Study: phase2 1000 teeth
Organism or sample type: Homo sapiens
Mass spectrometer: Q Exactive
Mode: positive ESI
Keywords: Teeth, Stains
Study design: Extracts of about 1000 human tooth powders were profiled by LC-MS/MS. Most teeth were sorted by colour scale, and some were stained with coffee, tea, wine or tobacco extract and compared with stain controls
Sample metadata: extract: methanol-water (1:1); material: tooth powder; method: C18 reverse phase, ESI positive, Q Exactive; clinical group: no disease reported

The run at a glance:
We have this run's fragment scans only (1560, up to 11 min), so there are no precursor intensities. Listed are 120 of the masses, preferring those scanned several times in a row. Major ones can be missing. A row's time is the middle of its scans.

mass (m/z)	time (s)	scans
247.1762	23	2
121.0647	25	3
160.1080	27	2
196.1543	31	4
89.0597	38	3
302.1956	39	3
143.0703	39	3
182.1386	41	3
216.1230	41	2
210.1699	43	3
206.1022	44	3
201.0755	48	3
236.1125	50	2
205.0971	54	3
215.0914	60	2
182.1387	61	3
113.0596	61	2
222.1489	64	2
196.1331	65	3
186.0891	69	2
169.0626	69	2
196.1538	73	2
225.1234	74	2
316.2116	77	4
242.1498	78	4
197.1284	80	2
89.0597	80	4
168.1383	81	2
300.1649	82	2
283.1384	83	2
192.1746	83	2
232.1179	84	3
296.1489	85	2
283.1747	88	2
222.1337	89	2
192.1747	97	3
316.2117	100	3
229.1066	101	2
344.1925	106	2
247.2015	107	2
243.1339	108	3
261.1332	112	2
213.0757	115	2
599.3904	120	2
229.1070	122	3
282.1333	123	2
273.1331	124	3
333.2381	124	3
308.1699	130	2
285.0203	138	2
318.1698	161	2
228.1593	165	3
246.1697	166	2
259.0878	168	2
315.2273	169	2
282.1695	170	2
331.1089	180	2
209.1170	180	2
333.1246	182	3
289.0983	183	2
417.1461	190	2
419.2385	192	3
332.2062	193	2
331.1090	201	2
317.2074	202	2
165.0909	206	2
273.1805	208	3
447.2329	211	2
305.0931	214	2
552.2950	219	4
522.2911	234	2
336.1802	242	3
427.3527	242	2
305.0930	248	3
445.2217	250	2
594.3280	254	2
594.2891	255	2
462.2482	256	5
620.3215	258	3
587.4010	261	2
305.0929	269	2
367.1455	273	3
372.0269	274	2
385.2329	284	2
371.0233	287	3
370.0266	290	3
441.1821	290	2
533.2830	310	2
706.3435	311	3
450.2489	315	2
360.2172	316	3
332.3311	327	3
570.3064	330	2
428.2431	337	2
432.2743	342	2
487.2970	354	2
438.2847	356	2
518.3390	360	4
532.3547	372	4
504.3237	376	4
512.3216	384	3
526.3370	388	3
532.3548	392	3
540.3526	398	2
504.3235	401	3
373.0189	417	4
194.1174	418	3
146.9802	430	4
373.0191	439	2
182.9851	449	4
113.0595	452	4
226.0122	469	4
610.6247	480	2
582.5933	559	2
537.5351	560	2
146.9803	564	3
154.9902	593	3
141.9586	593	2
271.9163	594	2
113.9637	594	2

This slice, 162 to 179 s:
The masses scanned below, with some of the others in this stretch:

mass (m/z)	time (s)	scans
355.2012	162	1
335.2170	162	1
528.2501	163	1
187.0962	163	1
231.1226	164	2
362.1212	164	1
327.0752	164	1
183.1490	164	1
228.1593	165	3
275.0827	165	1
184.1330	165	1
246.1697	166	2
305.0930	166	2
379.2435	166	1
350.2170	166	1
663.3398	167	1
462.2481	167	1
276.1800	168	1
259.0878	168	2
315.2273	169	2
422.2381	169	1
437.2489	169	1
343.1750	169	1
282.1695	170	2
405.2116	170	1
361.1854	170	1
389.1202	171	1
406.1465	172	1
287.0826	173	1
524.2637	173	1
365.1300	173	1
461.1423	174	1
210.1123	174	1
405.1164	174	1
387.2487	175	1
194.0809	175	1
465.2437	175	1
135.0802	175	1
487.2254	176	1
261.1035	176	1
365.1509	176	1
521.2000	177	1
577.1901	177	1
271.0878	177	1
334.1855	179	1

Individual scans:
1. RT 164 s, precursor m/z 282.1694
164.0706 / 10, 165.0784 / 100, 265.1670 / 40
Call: Ion formula probably C15H24NO4+. Confidence 0.71.
Peak assignments: 164.0706 = C9H10NO2+; 165.0784 = C9H11NO2+•; 265.1670 = C15H23NO3+•

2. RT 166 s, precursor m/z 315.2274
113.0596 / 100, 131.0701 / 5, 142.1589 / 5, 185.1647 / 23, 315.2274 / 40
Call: The ion is C16H31N2O4+. Confidence 0.99.
Peak assignments: 113.0596 = C6H9O2+; 131.0701 = C6H11O3+; 142.1589 = C9H20N+; 185.1647 = C10H21N2O+; 315.2274 = C16H31N2O4+ (precursor)

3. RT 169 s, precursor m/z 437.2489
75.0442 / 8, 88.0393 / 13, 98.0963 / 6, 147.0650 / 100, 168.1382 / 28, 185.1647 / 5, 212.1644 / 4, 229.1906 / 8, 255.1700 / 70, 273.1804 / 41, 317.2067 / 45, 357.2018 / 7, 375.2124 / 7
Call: Likely formula C19H36N2O9 ([M+H]+, ion C19H37N2O9+). Confidence 0.94. Class: Carboxylic acids and derivatives.
Peak assignments: 75.0442 = C3H7O2+; 88.0393 = C3H6NO2+; 98.0963 = C6H12N+; 147.0650 = C6H11O4+; 168.1382 = C10H18NO+; 185.1647 = C10H21N2O+; 212.1644 = C12H22NO2+; 229.1906 = C12H25N2O2+; 255.1700 = C13H23N2O3+; 273.1804 = C13H25N2O4+; 317.2067 = C15H29N2O5+; 357.2018 = C17H29N2O6+; 375.2124 = C17H31N2O7+ (C2H6O2 lost)

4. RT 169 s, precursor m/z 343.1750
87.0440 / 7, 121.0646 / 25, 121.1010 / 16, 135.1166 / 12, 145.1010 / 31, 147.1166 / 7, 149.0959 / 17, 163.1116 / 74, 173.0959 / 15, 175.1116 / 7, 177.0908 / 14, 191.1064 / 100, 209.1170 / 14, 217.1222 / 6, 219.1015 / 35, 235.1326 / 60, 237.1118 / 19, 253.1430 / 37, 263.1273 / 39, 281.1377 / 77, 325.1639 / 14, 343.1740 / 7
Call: The ion is C17H27O7+. Confidence 1.00.
Peak assignments: 87.0440 = C4H7O2+; 121.0646 = C8H9O+; 121.1010 = C9H13+; 135.1166 = C10H15+; 145.1010 = C11H13+; 147.1166 = C11H15+; 149.0959 = C10H13O+; 163.1116 = C11H15O+; 173.0959 = C12H13O+; 175.1116 = C12H15O+; 177.0908 = C11H13O2+; 191.1064 = C12H15O2+; 209.1170 = C12H17O3+; 217.1222 = C14H17O2+; 235.1326 = C14H19O3+; 237.1118 = C13H17O4+; 253.1430 = C14H21O4+ (C3H6O3 lost); 263.1273 = C15H19O4+; 281.1377 = C15H21O5+ (C2H6O2 lost); 325.1639 = C17H25O6+ (H2O lost); 343.1740 = C17H27O7+ (precursor)

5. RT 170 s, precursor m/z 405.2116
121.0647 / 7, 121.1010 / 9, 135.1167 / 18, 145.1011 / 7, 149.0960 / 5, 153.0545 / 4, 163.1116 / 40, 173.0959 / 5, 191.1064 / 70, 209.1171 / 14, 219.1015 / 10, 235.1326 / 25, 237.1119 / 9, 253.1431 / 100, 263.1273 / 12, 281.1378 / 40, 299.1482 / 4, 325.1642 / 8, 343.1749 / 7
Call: Likely formula C19H32O9 ([M+H]+, ion C19H33O9+). Confidence 0.82.
Peak assignments: 121.0647 = C8H9O+; 121.1010 = C9H13+; 135.1167 = C10H15+; 145.1011 = C11H13+; 149.0960 = C10H13O+; 153.0545 = C8H9O3+; 163.1116 = C11H15O+; 173.0959 = C12H13O+; 191.1064 = C12H15O2+; 209.1171 = C12H17O3+; 219.1015 = C13H15O3+; 253.1431 = C14H21O4+; 299.1482 = C15H23O6+; 325.1642 = C17H25O6+; 343.1749 = C17H27O7+ (C2H6O2 lost)

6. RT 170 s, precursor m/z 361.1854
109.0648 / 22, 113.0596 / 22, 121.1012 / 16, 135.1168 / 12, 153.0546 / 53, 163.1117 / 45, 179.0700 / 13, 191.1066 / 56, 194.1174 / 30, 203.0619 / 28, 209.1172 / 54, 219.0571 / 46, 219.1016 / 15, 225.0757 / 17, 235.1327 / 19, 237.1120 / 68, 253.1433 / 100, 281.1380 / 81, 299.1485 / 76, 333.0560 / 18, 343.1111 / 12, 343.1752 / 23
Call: Likely formula C17H28O8 ([M+H]+, ion C17H29O8+). Confidence 0.97.
Peak assignments: 109.0648 = C7H9O+; 113.0596 = C6H9O2+; 121.1012 = C9H13+; 135.1168 = C10H15+; 153.0546 = C8H9O3+; 163.1117 = C11H15O+; 179.0700 = C10H11O3+; 191.1066 = C12H15O2+; 209.1172 = C12H17O3+; 235.1327 = C14H19O3+; 253.1433 = C14H21O4+; 281.1380 = C15H21O5+; 299.1485 = C15H23O6+ (C2H6O2 lost); 343.1752 = C17H27O7+ (H2O lost)

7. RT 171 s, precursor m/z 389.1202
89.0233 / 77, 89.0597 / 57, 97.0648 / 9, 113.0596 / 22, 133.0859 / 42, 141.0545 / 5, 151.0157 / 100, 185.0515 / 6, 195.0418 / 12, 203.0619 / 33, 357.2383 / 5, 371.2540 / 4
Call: Tentative formulas, best first: C13H26O11P+ 0.86. If C13H26O11P+: assigned ions: 195.0418 C6H12O5P+, 151.0157 C4H8O4P+, 141.0545 C7H9O3+, 133.0859 C6H13O3+, 113.0596 C6H9O2+, 97.0648 C6H9O+, 89.0597 C4H9O2+, 89.0233 C3H5O3+. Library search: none.

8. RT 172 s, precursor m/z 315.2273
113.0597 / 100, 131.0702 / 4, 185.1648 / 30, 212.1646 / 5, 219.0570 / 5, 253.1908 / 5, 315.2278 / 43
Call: Likely formula C16H30N2O4 ([M+H]+, ion C16H31N2O4+). Confidence 0.94.
Peak assignments: 113.0597 = C6H9O2+; 131.0702 = C6H11O3+; 185.1648 = C10H21N2O+; 212.1646 = C12H22NO2+; 253.1908 = C14H25N2O2+ (C2H6O2 lost); 315.2278 = C16H31N2O4+ (precursor)

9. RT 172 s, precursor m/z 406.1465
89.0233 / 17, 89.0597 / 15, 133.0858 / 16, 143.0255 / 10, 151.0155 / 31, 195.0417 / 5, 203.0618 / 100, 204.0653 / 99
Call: By mass alone: 133.0858 C6H13O3+, 89.0597 C4H9O2+, 89.0233 C3H5O3+. Tentative formulas, best first: C13H29NO11P+ 0.10. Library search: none.

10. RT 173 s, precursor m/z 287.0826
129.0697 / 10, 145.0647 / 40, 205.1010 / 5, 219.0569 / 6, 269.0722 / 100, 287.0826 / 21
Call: Mass differences fit H2O to 269.0722. Tentative formulas, best first: C16H16O3P+ 0.74; C17H16ClO2+ 0.21. Top candidate: [M+H]+ of C16H15O3P. If C16H16O3P+: peaks explained: 205.1010 C16H13+, 129.0697 C10H9+. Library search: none.

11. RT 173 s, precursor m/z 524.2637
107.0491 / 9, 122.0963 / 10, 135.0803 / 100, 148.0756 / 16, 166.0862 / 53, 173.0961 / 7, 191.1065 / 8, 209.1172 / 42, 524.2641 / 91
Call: Tentative formulas, best first: C30H38NO7+ 0.87. Top candidate: [M+H]+ of C30H37NO7. If C30H38NO7+: assigned product ions: 209.1172 C12H17O3+, 191.1065 C12H15O2+, 173.0961 C12H13O+, 166.0862 C9H12NO2+, 148.0756 C9H10NO+, 135.0803 C9H11O+, 122.0963 C8H12N+, 107.0491 C7H7O+. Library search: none.

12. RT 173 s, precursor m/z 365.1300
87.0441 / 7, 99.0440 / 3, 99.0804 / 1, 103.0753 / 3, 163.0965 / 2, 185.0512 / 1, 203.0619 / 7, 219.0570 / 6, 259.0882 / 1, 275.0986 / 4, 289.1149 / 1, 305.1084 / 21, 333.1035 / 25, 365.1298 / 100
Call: Mass differences fit CH4O to 333.1035, C2H4O2 to 305.1084. By mass alone: 163.0965 C7H15O4+, 103.0753 C5H11O2+, 99.0804 C6H11O+, 99.0440 C5H7O2+, 87.0441 C4H7O2+. No confident formula. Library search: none.

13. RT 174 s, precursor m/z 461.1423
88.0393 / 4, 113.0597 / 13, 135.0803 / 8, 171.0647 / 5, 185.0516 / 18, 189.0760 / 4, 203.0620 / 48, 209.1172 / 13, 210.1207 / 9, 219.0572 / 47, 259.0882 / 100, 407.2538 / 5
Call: By mass alone: 135.0803 C9H11O+, 113.0597 C6H9O2+. No confident formula. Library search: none.

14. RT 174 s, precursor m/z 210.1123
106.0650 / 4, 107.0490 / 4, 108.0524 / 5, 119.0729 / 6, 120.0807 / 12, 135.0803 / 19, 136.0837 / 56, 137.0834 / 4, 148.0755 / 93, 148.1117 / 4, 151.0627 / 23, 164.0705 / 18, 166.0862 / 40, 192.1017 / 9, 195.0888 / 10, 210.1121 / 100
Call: Likely formula C11H15NO3 ([M+H]+, ion C11H16NO3+). Confidence 0.91. Class: Benzene and substituted derivatives. This scan alone may not settle the call.
Peak assignments: 106.0650 = C7H8N+; 107.0490 = C7H7O+; 120.0807 = C8H10N+ (C3H6O3 lost); 135.0803 = C9H11O+ (C2H5NO2 lost); 148.0755 = C9H10NO+ (C2H6O2 lost); 148.1117 = C10H14N+ (CH2O3 lost); 151.0627 = C8H9NO2+•; 164.0705 = C9H10NO2+ (C2H6O lost); 166.0862 = C9H12NO2+ (C2H4O lost); 192.1017 = C11H14NO2+ (H2O lost); 195.0888 = C10H13NO3+•; 210.1121 = C11H16NO3+ (precursor)

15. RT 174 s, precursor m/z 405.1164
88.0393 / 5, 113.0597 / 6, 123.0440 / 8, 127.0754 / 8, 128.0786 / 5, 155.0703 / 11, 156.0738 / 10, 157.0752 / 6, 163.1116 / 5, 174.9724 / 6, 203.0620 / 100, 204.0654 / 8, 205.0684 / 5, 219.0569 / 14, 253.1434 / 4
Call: Ion formula probably C19H16F3N4O3+. Confidence 0.54.
Peak assignments: 88.0393 = C3H6NO2+; 113.0597 = C6H9O2+; 123.0440 = C7H7O2+; 127.0754 = C7H11O2+; 155.0703 = C8H11O3+; 157.0752 = C10H9N2+; 163.1116 = C11H15O+

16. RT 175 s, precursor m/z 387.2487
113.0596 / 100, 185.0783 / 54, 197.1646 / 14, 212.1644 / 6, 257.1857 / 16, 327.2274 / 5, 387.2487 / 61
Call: Likely formula C19H34N2O6 ([M+H]+, ion C19H35N2O6+). Confidence 0.94. Class: Carboxylic acids and derivatives.
Peak assignments: 113.0596 = C6H9O2+; 197.1646 = C11H21N2O+; 212.1644 = C12H22NO2+; 257.1857 = C13H25N2O3+; 327.2274 = C17H31N2O4+ (C2H4O2 lost); 387.2487 = C19H35N2O6+ (precursor)

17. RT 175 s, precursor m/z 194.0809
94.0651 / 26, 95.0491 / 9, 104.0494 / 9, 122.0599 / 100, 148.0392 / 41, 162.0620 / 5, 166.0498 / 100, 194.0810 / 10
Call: Likely formula C10H11NO3 ([M+H]+, ion C10H12NO3+). Confidence 0.92. Class: Benzene and substituted derivatives.
Peak assignments: 94.0651 = C6H8N+; 95.0491 = C6H7O+ (C4H5NO2 lost); 104.0494 = C7H6N+ (C3H6O3 lost); 122.0599 = C7H8NO+ (C3H4O2 lost); 148.0392 = C8H6NO2+ (C2H6O lost); 166.0498 = C8H8NO3+ (C2H4 lost); 194.0810 = C10H12NO3+ (precursor)

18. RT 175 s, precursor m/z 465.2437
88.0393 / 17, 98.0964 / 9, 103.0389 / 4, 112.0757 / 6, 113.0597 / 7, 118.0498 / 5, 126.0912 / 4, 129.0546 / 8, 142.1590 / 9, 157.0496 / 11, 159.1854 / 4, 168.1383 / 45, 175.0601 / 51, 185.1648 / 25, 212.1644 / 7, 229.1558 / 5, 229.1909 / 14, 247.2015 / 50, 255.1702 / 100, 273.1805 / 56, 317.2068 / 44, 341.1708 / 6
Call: By mass alone: 168.1383 C10H18NO+, 157.0496 C7H9O4+, 142.1590 C9H20N+, 129.0546 C6H9O3+, 113.0597 C6H9O2+, 112.0757 C6H10NO+, 98.0964 C6H12N+, 88.0393 C3H6NO2+. No confident formula. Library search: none.

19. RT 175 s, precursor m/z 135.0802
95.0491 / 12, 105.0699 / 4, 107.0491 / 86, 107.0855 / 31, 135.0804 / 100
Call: The ion is C9H11O+. Confidence 1.00. Class: Phenol ethers.
Peak assignments: 95.0491 = C6H7O+ (C3H4 lost); 105.0699 = C8H9+ (CH2O lost); 107.0491 = C7H7O+ (C2H4 lost); 107.0855 = C8H11+ (CO lost); 135.0804 = C9H11O+ (precursor)

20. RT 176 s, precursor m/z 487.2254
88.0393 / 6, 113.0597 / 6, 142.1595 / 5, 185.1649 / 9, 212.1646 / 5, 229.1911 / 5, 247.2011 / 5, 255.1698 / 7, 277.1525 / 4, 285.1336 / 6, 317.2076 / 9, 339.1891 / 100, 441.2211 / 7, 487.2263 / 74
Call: By mass alone: 142.1595 C9H20N+, 113.0597 C6H9O2+, 88.0393 C3H6NO2+. Tentative formulas, best first: C20H36N2NaO10+ 0.27. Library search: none.

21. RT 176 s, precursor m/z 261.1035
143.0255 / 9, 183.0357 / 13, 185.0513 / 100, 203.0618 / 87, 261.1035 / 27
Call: Likely formula C15H17O2P ([M+H]+, ion C15H18O2P+). Confidence 0.73. Class: Benzene and substituted derivatives.
Peak assignments: 143.0255 = C6H8O2P+; 261.1035 = C15H18O2P+ (precursor)
Candidates for C15H17O2P [M+H]+, with the chance of each: 2-(diphenylphosphoryl)-2-propanol, CC(C)(O)P(=O)(c1ccccc1)c1ccccc1, p=6%; 1-diphenylphosphorylpropan-1-ol, CCC(O)P(=O)(c1ccccc1)c1ccccc1, p=4%; none of these, p=90%

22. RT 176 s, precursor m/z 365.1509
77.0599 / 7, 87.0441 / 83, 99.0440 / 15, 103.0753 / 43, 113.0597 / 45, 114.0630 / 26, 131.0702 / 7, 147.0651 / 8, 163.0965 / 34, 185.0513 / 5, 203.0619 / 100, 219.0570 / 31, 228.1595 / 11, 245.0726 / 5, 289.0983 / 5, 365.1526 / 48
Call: By mass alone: 163.0965 C7H15O4+, 147.0651 C6H11O4+, 131.0702 C6H11O3+, 113.0597 C6H9O2+, 103.0753 C5H11O2+, 99.0440 C5H7O2+, 87.0441 C4H7O2+, 77.0599 C3H9O2+. Tentative formulas, best first: C19H26O5P+ 0.14. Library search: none.

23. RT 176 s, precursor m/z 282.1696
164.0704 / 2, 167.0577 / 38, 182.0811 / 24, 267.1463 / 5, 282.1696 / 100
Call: Likely formula C15H23NO4 ([M+H]+, ion C15H24NO4+). Confidence 0.80. Class: Benzene and substituted derivatives.
Peak assignments: 164.0704 = C9H10NO2+; 167.0577 = C8H9NO3+•; 182.0811 = C9H12NO3+; 267.1463 = C14H21NO4+•; 282.1696 = C15H24NO4+ (precursor)
Candidates for C15H23NO4 [M+H]+, with the chance of each: CN(C)c1ccc(C(=O)OCCCCCCO)cc1O (in silico), p=10%; none of these, p=90%

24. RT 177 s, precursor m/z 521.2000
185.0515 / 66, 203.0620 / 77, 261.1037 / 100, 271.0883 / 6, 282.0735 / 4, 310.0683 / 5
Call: Comes out with scan 21, and the two masses fit one molecule, C15H17O2P, as [M+H]+ there and [2M+H]+ here. From this scan alone: Possibly a dimer of the ion at 261.1037. Tentative formulas, best first: C20H34N4O10P+ 0.20. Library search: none.

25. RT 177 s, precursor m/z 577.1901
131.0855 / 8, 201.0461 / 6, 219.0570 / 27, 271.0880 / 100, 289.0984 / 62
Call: Ion formula probably C33H29N4O4S+. Confidence 0.69.
Peak assignments: 131.0855 = C10H11+; 271.0880 = C12H17NO4S+•

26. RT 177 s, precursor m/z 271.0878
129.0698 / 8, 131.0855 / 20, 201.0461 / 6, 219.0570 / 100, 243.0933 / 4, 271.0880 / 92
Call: The ion is C16H16O2P+. Another ion of the same compound would help confirm this. Confidence 0.91.
Peak assignments: 219.0570 = C12H12O2P+ (C4H4 lost); 271.0880 = C16H16O2P+ (precursor)

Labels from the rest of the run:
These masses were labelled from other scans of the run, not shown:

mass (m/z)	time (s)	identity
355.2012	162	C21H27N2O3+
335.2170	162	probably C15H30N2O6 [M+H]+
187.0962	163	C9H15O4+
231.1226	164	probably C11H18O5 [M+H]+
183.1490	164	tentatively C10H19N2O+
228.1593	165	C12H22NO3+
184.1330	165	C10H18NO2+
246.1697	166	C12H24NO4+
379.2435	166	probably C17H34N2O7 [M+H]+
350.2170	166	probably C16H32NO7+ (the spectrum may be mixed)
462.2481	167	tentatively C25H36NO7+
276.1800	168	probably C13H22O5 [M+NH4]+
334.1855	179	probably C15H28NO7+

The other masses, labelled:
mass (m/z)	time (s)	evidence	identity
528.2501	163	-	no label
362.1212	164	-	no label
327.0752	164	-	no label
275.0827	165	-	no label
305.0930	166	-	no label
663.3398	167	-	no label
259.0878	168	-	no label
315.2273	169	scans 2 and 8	probably C16H30N2O4 [M+H]+
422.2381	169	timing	probably [M+NH4]+ of the molecule that gives 405.2116 (C19H32O9)
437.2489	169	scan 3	probably C19H36N2O9 [M+H]+
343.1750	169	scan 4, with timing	probably [M+H-H2O]+ of the molecule that gives 361.1854 (C17H28O8)
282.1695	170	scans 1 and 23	probably C15H23NO4 [M+H]+
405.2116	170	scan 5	probably C19H32O9 [M+H]+
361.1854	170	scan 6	probably C17H28O8 [M+H]+
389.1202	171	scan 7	no label
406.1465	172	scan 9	no label
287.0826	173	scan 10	no label
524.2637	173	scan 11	no label
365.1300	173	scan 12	no label
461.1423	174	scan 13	no label
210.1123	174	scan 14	probably C11H15NO3 [M+H]+
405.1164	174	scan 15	tentatively C19H16F3N4O3+
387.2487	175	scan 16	probably C19H34N2O6 [M+H]+
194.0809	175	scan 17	probably C10H11NO3 [M+H]+
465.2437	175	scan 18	no label
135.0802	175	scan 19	C9H11O+
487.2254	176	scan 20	no label
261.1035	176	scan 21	probably C15H17O2P [M+H]+
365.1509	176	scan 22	no label
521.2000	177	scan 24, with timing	probably [2M+H]+ of the molecule that gives 261.1035 (C15H17O2P)
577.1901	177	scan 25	tentatively C33H29N4O4S+
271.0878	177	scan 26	probably C16H16O2P+

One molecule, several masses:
- At 170 s, 2 masses probably come from one molecule, C19H32O9: 405.2116 [M+H]+ and 422.2381 [M+NH4]+.
- At 170 s, 2 masses probably come from one molecule, C17H28O8: 361.1854 [M+H]+ and 343.1750 [M+H-H2O]+.
- At 176 s, 2 masses probably come from one molecule, C15H17O2P: 261.1035 [M+H]+ and 521.2000 [2M+H]+.